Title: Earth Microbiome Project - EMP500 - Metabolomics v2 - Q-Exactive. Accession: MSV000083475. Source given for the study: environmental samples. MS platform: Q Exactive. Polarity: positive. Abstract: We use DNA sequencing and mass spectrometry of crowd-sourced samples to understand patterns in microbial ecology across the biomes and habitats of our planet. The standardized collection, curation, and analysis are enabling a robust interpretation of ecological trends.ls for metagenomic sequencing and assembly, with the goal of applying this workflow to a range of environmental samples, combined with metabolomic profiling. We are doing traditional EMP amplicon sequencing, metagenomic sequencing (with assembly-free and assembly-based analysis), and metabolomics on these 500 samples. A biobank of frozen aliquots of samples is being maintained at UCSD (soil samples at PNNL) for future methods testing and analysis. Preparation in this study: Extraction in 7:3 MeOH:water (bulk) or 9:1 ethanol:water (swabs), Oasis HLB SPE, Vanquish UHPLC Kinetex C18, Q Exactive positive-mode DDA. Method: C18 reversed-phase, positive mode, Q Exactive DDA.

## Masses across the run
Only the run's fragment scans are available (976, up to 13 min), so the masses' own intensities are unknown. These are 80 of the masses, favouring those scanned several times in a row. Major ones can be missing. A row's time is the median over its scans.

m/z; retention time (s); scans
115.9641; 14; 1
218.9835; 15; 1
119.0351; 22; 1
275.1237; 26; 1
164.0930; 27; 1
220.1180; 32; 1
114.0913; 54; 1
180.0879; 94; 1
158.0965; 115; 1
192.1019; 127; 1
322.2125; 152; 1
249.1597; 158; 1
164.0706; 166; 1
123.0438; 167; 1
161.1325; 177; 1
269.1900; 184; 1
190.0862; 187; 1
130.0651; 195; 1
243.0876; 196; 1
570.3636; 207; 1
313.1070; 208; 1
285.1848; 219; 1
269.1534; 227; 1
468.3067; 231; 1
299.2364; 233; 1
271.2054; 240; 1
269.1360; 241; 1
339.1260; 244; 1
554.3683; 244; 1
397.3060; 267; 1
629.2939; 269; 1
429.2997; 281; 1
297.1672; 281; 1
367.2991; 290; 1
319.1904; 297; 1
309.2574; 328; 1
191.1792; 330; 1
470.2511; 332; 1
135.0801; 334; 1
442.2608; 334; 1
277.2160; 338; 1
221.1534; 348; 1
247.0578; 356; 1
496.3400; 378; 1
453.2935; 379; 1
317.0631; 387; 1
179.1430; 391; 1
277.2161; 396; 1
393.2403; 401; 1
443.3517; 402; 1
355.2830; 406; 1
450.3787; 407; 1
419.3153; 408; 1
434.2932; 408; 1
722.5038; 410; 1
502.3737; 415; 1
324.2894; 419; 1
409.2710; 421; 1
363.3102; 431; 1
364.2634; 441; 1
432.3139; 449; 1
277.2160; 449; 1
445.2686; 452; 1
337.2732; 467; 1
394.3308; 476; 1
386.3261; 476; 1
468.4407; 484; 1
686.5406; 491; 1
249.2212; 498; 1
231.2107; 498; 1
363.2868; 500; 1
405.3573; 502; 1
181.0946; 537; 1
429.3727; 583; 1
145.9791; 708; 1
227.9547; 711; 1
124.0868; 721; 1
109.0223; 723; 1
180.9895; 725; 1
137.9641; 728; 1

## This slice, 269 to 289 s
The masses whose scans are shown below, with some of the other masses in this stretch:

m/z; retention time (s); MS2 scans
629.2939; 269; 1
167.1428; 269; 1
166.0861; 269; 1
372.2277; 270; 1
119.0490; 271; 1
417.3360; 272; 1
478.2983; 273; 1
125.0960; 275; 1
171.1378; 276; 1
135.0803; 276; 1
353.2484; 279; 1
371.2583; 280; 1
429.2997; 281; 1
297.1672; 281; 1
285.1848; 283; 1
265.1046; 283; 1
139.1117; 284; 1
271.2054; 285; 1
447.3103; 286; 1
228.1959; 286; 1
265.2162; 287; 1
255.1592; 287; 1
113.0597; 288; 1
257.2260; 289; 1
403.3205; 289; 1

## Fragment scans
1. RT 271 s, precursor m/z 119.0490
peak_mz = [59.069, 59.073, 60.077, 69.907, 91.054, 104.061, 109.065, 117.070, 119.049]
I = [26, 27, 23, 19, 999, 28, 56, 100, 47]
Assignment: Likely formula C8H8O2 ([M+H-H2O]+, ion C8H7O+). A better scan would help confirm this.
Candidates for C8H8O2 [M+H-H2O]+, with the chance of each: 4-Methylbenzoic acid, Cc1ccc(C(=O)O)cc1, p=0.41; other, p=0.59
Annotated peaks: 119.049 C8H7O+ (precursor); 91.054 C7H7+ (CO lost)

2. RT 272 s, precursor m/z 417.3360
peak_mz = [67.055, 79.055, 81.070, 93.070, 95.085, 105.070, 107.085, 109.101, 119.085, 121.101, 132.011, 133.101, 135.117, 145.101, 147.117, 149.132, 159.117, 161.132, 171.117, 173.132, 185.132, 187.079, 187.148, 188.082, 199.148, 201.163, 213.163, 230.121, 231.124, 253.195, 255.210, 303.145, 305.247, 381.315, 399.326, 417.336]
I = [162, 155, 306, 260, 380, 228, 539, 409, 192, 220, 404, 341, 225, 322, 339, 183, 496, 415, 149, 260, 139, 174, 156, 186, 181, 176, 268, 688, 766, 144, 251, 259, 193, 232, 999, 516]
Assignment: Ion formula C27H45O3+; adduct and structure open.
Candidates for C27H44O3 [M+H]+, with the chance of each: Secalciferol, C=C1CCC(O)CC1=CC=C1CCCC2(C)C1CCC2C(C)CCC(O)C(C)(C)O, p=0.18; CC(=C1C(O)CC2C3CCC4CC(O)CCC4(C)C3CCC12C)C1CCC(C)CO1, p=0.07; C=C1CCC(O)CC1=CC=C1CCCC2(C)C1CCC2C(C)CCCC(C)(O)CO, p=0.07; CC1=C(CCC(C)CO)OC2CC3C4CCC5CC(O)CCC5(C)C4CCC3(C)C12, p=0.05; 20S,24S-dihydroxycholecalciferol, C=C1CCC(O)CC1=CC=C1CCCC2(C)C1CCC2C(C)(O)CCC(O)C(C)C, p=0.05; other, p=0.58
Annotated peaks: 417.336 C27H45O3+ (precursor); 399.326 C27H43O2+ (H2O lost); 381.315 C27H41O+ (2 H2O lost); 305.247 C20H33O2+ (C7H12O lost); 255.210 C19H27+ (C8H18O3 lost); 213.163 C16H21+; 201.163 C15H21+; 199.148 C15H19+; 187.148 C14H19+; 185.132 C14H17+; 173.132 C13H17+; 171.117 C13H15+; 161.132 C12H17+; 159.117 C12H15+; 149.132 C11H17+; 147.117 C11H15+; 145.101 C11H13+; 135.117 C10H15+; 133.101 C10H13+; 121.101 C9H13+; 119.085 C9H11+; 109.101 C8H13+; 107.085 C8H11+; 105.070 C8H9+; 95.085 C7H11+; 93.070 C7H9+; 81.070 C6H9+; 79.055 C6H7+; 67.055 C5H7+

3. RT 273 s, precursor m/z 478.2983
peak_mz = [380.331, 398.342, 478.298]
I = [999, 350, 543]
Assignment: Best ion formula, uncertain: C27H44NO4S+.
Annotated peaks: 478.298 C27H44NO4S+ (precursor); 398.342 C27H44NO+ (SO3 lost); 380.331 C27H42N+ (H2O4S lost)

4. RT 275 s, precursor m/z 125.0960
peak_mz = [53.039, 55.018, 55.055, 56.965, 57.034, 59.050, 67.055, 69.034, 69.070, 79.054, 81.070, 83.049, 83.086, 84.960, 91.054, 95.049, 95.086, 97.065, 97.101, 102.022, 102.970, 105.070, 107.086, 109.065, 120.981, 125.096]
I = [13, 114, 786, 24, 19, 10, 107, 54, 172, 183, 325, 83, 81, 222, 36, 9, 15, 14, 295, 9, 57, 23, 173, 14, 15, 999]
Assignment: Ion formula C8H13O+; adduct and structure open. May be an in-source fragment.
Annotated peaks: 125.096 C8H13O+ (precursor); 107.086 C8H11+ (H2O lost); 97.101 C7H13+ (CO lost); 91.054 C7H7+; 83.086 C6H11+ (C2H2O lost); 83.049 C5H7O+ (C3H6 lost); 81.070 C6H9+ (C2H4O lost); 79.054 C6H7+ (C2H6O lost); 69.070 C5H9+ (C3H4O lost); 69.034 C4H5O+ (C4H8 lost); 67.055 C5H7+ (C3H6O lost); 55.055 C4H7+ (C4H6O lost); 55.018 C3H3O+ (C5H10 lost)

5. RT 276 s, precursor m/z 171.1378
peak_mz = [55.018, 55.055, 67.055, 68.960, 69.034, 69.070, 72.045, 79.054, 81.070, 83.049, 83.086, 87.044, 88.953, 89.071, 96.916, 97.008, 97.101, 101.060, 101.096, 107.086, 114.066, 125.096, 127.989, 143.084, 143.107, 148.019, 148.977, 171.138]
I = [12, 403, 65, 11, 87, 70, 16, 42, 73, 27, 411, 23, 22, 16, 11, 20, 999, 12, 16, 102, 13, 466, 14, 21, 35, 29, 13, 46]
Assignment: A weak lead: FA 8:1 ethyl ester, C10H18O2, [M+H]+.
Annotated peaks: 171.138 C10H19O2+ (precursor); 125.096 C8H13O+ (C2H6O lost); 107.086 C8H11+; 97.101 C7H13+ (C3H6O2 lost); 83.086 C6H11+ (C4H8O2 lost); 81.070 C6H9+ (C4H10O2 lost); 79.054 C6H7+; 69.070 C5H9+ (C5H10O2 lost); 69.034 C4H5O+ (C6H14O lost); 67.055 C5H7+ (C5H12O2 lost); 55.055 C4H7+ (C6H12O2 lost)

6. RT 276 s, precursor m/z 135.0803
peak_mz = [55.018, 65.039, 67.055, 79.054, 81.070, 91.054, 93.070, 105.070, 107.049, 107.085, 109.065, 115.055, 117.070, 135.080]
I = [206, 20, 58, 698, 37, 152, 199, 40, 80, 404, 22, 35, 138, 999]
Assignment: Ion formula C9H11O+; adduct and structure open.
Annotated peaks: 135.080 C9H11O+ (precursor); 117.070 C9H9+ (H2O lost); 107.085 C8H11+ (CO lost); 107.049 C7H7O+ (C2H4 lost); 105.070 C8H9+ (CH2O lost); 93.070 C7H9+ (C2H2O lost); 91.054 C7H7+ (C2H4O lost); 81.070 C6H9+ (C3H2O lost); 79.054 C6H7+ (C3H4O lost); 67.055 C5H7+ (C4H4O lost); 55.018 C3H3O+ (C6H8 lost)

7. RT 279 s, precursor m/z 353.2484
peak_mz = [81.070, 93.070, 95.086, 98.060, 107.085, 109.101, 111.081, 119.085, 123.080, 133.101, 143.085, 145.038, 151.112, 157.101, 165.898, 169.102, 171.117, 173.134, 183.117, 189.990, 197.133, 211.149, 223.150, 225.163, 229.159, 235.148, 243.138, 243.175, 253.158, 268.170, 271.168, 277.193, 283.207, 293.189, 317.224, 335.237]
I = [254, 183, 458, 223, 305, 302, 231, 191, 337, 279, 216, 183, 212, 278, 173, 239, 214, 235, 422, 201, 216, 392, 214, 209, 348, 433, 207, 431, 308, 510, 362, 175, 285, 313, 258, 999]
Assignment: Ion formula C24H33O2+; adduct and structure open. A better scan would help confirm this.
Annotated peaks: 335.237 C24H31O+ (H2O lost); 293.189 C21H25O+ (C3H8O lost); 271.168 C18H23O2+ (C6H10 lost); 253.158 C18H21O+ (C6H12O lost); 243.175 C17H23O+ (C7H10O lost); 243.138 C16H19O2+ (C8H14 lost); 235.148 C18H19+ (C6H14O2 lost); 229.159 C16H21O+ (C8H12O lost); 225.163 C17H21+ (C7H12O2 lost); 211.149 C16H19+ (C8H14O2 lost); 197.133 C15H17+ (C9H16O2 lost); 183.117 C14H15+ (C10H18O2 lost); 171.117 C13H15+ (C11H18O2 lost); 169.102 C13H13+ (C11H20O2 lost); 157.101 C12H13+ (C12H20O2 lost); 151.112 C10H15O+; 143.085 C11H11+; 133.101 C10H13+; 123.080 C8H11O+; 119.085 C9H11+; 111.081 C7H11O+; 109.101 C8H13+; 107.085 C8H11+; 95.086 C7H11+; 93.070 C7H9+; 81.070 C6H9+

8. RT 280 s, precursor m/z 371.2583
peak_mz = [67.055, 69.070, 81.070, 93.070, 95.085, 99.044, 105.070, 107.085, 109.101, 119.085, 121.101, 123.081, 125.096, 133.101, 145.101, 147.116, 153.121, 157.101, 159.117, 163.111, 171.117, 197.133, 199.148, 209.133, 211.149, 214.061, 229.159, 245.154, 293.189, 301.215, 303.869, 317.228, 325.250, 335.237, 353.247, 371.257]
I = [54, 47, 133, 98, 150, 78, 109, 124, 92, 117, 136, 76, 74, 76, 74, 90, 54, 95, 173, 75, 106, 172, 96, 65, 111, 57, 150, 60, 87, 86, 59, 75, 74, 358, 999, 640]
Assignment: Ion formula C24H35O3+; adduct and structure open. Likely class: Steroids and steroid derivatives.
Annotated peaks: 371.257 C24H35O3+ (precursor); 353.247 C24H33O2+ (H2O lost); 335.237 C24H31O+ (2 H2O lost); 293.189 C21H25O+; 245.154 C16H21O2+ (C8H14O lost); 229.159 C16H21O+ (C8H14O2 lost); 211.149 C16H19+ (C8H16O3 lost); 209.133 C16H17+ (C8H18O3 lost); 199.148 C15H19+ (C9H16O3 lost); 197.133 C15H17+ (C9H18O3 lost); 171.117 C13H15+; 163.111 C11H15O+; 159.117 C12H15+; 157.101 C12H13+; 147.116 C11H15+; 145.101 C11H13+; 133.101 C10H13+; 125.096 C8H13O+; 123.081 C8H11O+; 121.101 C9H13+; 119.085 C9H11+; 109.101 C8H13+; 107.085 C8H11+; 105.070 C8H9+; 99.044 C5H7O2+; 95.085 C7H11+; 93.070 C7H9+; 81.070 C6H9+; 69.070 C5H9+; 67.055 C5H7+

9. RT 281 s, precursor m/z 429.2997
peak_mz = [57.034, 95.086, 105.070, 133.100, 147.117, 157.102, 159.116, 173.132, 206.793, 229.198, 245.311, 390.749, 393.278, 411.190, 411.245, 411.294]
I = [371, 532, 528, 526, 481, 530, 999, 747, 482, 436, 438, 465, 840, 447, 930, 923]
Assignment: Ion formula C27H41O4+; adduct and structure open.
Annotated peaks: 393.278 C27H37O2+ (2 H2O lost); 173.132 C13H17+; 159.116 C12H15+; 157.102 C12H13+; 147.117 C11H15+; 105.070 C8H9+; 95.086 C7H11+; 57.034 C3H5O+

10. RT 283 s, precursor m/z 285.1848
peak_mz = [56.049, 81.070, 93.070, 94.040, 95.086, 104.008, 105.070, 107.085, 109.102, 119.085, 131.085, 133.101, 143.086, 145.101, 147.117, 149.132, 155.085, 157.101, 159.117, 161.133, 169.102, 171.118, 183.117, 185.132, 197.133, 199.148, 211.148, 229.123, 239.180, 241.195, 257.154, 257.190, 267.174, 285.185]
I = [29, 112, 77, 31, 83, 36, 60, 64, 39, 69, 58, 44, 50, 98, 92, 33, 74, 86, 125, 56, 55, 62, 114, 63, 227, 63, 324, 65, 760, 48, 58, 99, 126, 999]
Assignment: Ion formula C19H25O2+; adduct and structure open.
Annotated peaks: 285.185 C19H25O2+ (precursor); 267.174 C19H23O+ (H2O lost); 257.190 C18H25O+ (CO lost); 257.154 C17H21O2+ (C2H4 lost); 241.195 C18H25+ (CO2 lost); 239.180 C18H23+ (CH2O2 lost); 229.123 C15H17O2+ (C4H8 lost); 211.148 C16H19+ (C3H6O2 lost); 199.148 C15H19+ (C4H6O2 lost); 197.133 C15H17+ (C4H8O2 lost); 185.132 C14H17+ (C5H8O2 lost); 183.117 C14H15+ (C5H10O2 lost); 169.102 C13H13+ (C6H12O2 lost); 161.133 C12H17+ (C7H8O2 lost); 159.117 C12H15+ (C7H10O2 lost); 157.101 C12H13+ (C7H12O2 lost); 155.085 C12H11+ (C7H14O2 lost); 149.132 C11H17+ (C8H8O2 lost); 147.117 C11H15+ (C8H10O2 lost); 145.101 C11H13+ (C8H12O2 lost); 143.086 C11H11+ (C8H14O2 lost); 133.101 C10H13+ (C9H12O2 lost); 131.085 C10H11+ (C9H14O2 lost); 119.085 C9H11+ (C10H14O2 lost); 109.102 C8H13+ (C11H12O2 lost); 107.085 C8H11+ (C11H14O2 lost); 105.070 C8H9+ (C11H16O2 lost); 95.086 C7H11+ (C12H14O2 lost); 93.070 C7H9+ (C12H16O2 lost); 81.070 C6H9+

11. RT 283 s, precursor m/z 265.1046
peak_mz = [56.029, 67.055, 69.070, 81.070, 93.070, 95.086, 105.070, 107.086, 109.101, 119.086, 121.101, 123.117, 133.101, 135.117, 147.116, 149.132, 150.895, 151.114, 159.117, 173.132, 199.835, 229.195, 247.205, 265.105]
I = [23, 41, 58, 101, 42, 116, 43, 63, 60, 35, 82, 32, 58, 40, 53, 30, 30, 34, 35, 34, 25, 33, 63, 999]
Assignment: Best ion formula, uncertain: C12H18NaO5+.
Annotated peaks: 265.105 C12H18NaO5+ (precursor); 147.116 C11H15+ (CH3NaO5 lost); 135.117 C10H15+ (C2H3NaO5 lost); 133.101 C10H13+ (C2H5NaO5 lost); 123.117 C9H15+ (C3H3NaO5 lost); 121.101 C9H13+ (C3H5NaO5 lost); 119.086 C9H11+ (C3H7NaO5 lost); 109.101 C8H13+ (C4H5NaO5 lost); 107.086 C8H11+ (C4H7NaO5 lost); 105.070 C8H9+ (C4H9NaO5 lost); 95.086 C7H11+ (C5H7NaO5 lost); 93.070 C7H9+ (C5H9NaO5 lost); 81.070 C6H9+ (C6H9NaO5 lost); 69.070 C5H9+ (C7H9NaO5 lost); 67.055 C5H7+ (C7H11NaO5 lost)

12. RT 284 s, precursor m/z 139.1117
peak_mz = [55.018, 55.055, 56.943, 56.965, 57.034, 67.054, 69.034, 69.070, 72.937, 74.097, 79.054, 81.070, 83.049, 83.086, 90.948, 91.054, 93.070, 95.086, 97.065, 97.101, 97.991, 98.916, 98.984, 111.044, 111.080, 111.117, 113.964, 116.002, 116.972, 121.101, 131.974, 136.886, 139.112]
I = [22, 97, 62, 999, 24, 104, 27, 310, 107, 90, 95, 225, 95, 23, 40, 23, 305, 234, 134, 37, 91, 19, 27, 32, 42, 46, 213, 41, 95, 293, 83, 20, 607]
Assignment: Ion formula C9H15O+; adduct and structure open.
Candidates, with the chance of each: Trans,cis-2,6-Nonadienal, CCC=CCCC=CC=O as [M+H]+, p=0.10; 4-Hydroxynonenal, CCCCCC(O)C=CC=O as [M+H-H2O]+, p=0.05; 2-prop-2-enylcyclohexan-1-one, C=CCC1CCCCC1=O as [M+H]+, p=0.03; other, p=0.82
Annotated peaks: 139.112 C9H15O+ (precursor); 121.101 C9H13+ (H2O lost); 111.117 C8H15+ (CO lost); 111.080 C7H11O+ (C2H4 lost); 97.065 C6H9O+ (C3H6 lost); 95.086 C7H11+ (C2H4O lost); 93.070 C7H9+ (C2H6O lost); 83.049 C5H7O+ (C4H8 lost); 81.070 C6H9+ (C3H6O lost); 79.054 C6H7+ (C3H8O lost); 69.070 C5H9+ (C4H6O lost); 67.054 C5H7+ (C4H8O lost); 55.055 C4H7+ (C5H8O lost)

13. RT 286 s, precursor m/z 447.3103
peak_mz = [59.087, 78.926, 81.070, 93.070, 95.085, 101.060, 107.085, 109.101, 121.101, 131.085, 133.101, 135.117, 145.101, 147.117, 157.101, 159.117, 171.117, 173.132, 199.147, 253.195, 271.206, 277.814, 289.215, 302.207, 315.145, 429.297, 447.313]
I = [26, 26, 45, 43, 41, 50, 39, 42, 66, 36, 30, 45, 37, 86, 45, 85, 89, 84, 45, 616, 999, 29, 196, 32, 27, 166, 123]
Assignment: Ion formula C27H43O5+; adduct and structure open. Likely class: Steroids and steroid derivatives.
Annotated peaks: 447.313 C27H43O5+ (precursor); 289.215 C19H29O2+ (C8H14O3 lost); 271.206 C19H27O+ (C8H16O4 lost); 253.195 C19H25+ (C8H18O5 lost); 199.147 C15H19+; 173.132 C13H17+; 171.117 C13H15+; 159.117 C12H15+; 157.101 C12H13+; 147.117 C11H15+; 135.117 C10H15+; 121.101 C9H13+; 109.101 C8H13+; 101.060 C5H9O2+; 95.085 C7H11+; 93.070 C7H9+; 81.070 C6H9+

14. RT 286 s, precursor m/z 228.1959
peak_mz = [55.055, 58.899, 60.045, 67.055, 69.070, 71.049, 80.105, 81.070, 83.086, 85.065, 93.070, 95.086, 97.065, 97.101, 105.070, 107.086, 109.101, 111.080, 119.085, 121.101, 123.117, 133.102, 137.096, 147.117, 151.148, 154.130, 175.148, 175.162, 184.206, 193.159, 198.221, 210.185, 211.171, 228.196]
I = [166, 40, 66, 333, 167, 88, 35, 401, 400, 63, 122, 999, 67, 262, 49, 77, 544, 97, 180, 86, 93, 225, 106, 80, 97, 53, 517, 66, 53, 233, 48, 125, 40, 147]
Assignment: Ion formula C13H26NO2+; adduct and structure open. Likely class: Fatty Acyls.
Annotated peaks: 228.196 C13H26NO2+ (precursor); 210.185 C13H24NO+ (H2O lost); 193.159 C13H21O+ (H2O + NH3 lost); 184.206 C12H26N+ (CO2 lost); 175.148 C13H19+ (2 H2O + NH3 lost); 151.148 C11H19+ (C2H7NO2 lost); 147.117 C11H15+; 133.102 C10H13+; 123.117 C9H15+ (C4H11NO2 lost); 121.101 C9H13+; 119.085 C9H11+; 111.080 C7H11O+ (C6H15NO lost); 109.101 C8H13+ (C5H13NO2 lost); 107.086 C8H11+; 105.070 C8H9+; 97.101 C7H13+ (C6H13NO2 lost); 97.065 C6H9O+ (C7H17NO lost); 95.086 C7H11+ (C6H15NO2 lost); 93.070 C7H9+; 85.065 C5H9O+ (C8H17NO lost); 83.086 C6H11+ (C7H15NO2 lost); 81.070 C6H9+ (C7H17NO2 lost); 71.049 C4H7O+ (C9H19NO lost); 69.070 C5H9+ (C8H17NO2 lost); 67.055 C5H7+ (C8H19NO2 lost); 60.045 C2H6NO+ (C11H20O lost); 55.055 C4H7+ (C9H19NO2 lost)

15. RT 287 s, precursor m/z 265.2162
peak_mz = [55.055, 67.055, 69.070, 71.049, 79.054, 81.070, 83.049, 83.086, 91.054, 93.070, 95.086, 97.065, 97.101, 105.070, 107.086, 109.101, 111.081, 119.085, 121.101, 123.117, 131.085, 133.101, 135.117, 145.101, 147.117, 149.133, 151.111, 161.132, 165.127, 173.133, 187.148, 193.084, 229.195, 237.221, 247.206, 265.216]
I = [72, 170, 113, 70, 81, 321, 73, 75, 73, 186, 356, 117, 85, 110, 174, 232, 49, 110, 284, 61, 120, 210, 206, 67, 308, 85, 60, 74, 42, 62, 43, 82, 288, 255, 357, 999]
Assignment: Ion formula C17H29O2+; adduct and structure open.
Annotated peaks: 265.216 C17H29O2+ (precursor); 247.206 C17H27O+ (H2O lost); 237.221 C16H29O+ (CO lost); 229.195 C17H25+ (2 H2O lost); 187.148 C14H19+; 165.127 C11H17O+ (C6H12O lost); 161.132 C12H17+ (C5H12O2 lost); 151.111 C10H15O+ (C7H14O lost); 149.133 C11H17+ (C6H12O2 lost); 147.117 C11H15+ (C6H14O2 lost); 145.101 C11H13+; 135.117 C10H15+ (C7H14O2 lost); 133.101 C10H13+ (C7H16O2 lost); 131.085 C10H11+; 123.117 C9H15+ (C8H14O2 lost); 121.101 C9H13+ (C8H16O2 lost); 119.085 C9H11+ (C8H18O2 lost); 111.081 C7H11O+ (C10H18O lost); 109.101 C8H13+ (C9H16O2 lost); 107.086 C8H11+ (C9H18O2 lost); 105.070 C8H9+ (C9H20O2 lost); 97.101 C7H13+ (C10H16O2 lost); 97.065 C6H9O+ (C11H20O lost); 95.086 C7H11+ (C10H18O2 lost); 93.070 C7H9+ (C10H20O2 lost); 91.054 C7H7+ (C10H22O2 lost); 83.086 C6H11+ (C11H18O2 lost); 83.049 C5H7O+ (C12H22O lost); 81.070 C6H9+ (C11H20O2 lost); 79.054 C6H7+ (C11H22O2 lost); 71.049 C4H7O+ (C13H22O lost); 69.070 C5H9+ (C12H20O2 lost); 67.055 C5H7+ (C12H22O2 lost); 55.055 C4H7+

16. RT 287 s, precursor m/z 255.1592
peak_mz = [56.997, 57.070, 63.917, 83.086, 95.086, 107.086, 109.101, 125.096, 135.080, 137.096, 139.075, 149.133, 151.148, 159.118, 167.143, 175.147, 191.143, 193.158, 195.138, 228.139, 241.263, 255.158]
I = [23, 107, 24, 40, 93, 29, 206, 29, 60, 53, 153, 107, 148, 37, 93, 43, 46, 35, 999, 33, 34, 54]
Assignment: Likely formula C14H22O4 ([M+H]+, ion C14H23O4+).
Annotated peaks: 255.158 C14H23O4+ (precursor); 195.138 C12H19O2+ (C2H4O2 lost); 191.143 C13H19O+ (CH2O2 + H2O lost); 175.147 C13H19+ (CH4O4 lost); 167.143 C11H19O+ (C3H4O3 lost); 151.148 C11H19+ (C3H4O4 lost); 149.133 C11H17+ (C3H6O4 lost); 139.075 C8H11O2+ (C6H12O2 lost); 137.096 C9H13O+ (C5H10O3 lost); 135.080 C9H11O+ (C5H12O3 lost); 109.101 C8H13+ (C6H10O4 lost); 95.086 C7H11+ (C7H12O4 lost); 83.086 C6H11+ (C8H12O4 lost); 57.070 C4H9+ (C10H14O4 lost)

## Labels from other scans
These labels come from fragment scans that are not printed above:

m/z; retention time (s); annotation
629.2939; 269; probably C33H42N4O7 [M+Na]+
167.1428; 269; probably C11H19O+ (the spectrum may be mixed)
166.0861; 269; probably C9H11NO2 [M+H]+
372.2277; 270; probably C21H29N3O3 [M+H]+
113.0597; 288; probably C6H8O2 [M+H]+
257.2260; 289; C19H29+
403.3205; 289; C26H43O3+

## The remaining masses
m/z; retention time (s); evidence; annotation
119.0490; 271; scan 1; probably C8H8O2 [M+H-H2O]+
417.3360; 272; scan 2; C27H45O3+
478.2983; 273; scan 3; tentatively C27H44NO4S+
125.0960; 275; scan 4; C8H13O+
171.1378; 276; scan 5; tentatively FA 8:1 ethyl ester, C10H18O2 [M+H]+
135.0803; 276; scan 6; C9H11O+
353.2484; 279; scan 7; probably C24H33O2+
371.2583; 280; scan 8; C24H35O3+
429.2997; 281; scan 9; C27H41O4+
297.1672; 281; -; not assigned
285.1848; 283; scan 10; C19H25O2+
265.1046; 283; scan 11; tentatively C12H18NaO5+
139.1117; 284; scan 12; C9H15O+
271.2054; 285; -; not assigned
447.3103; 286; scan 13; C27H43O5+
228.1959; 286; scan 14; C13H26NO2+
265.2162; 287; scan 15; C17H29O2+
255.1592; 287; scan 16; probably C14H22O4 [M+H]+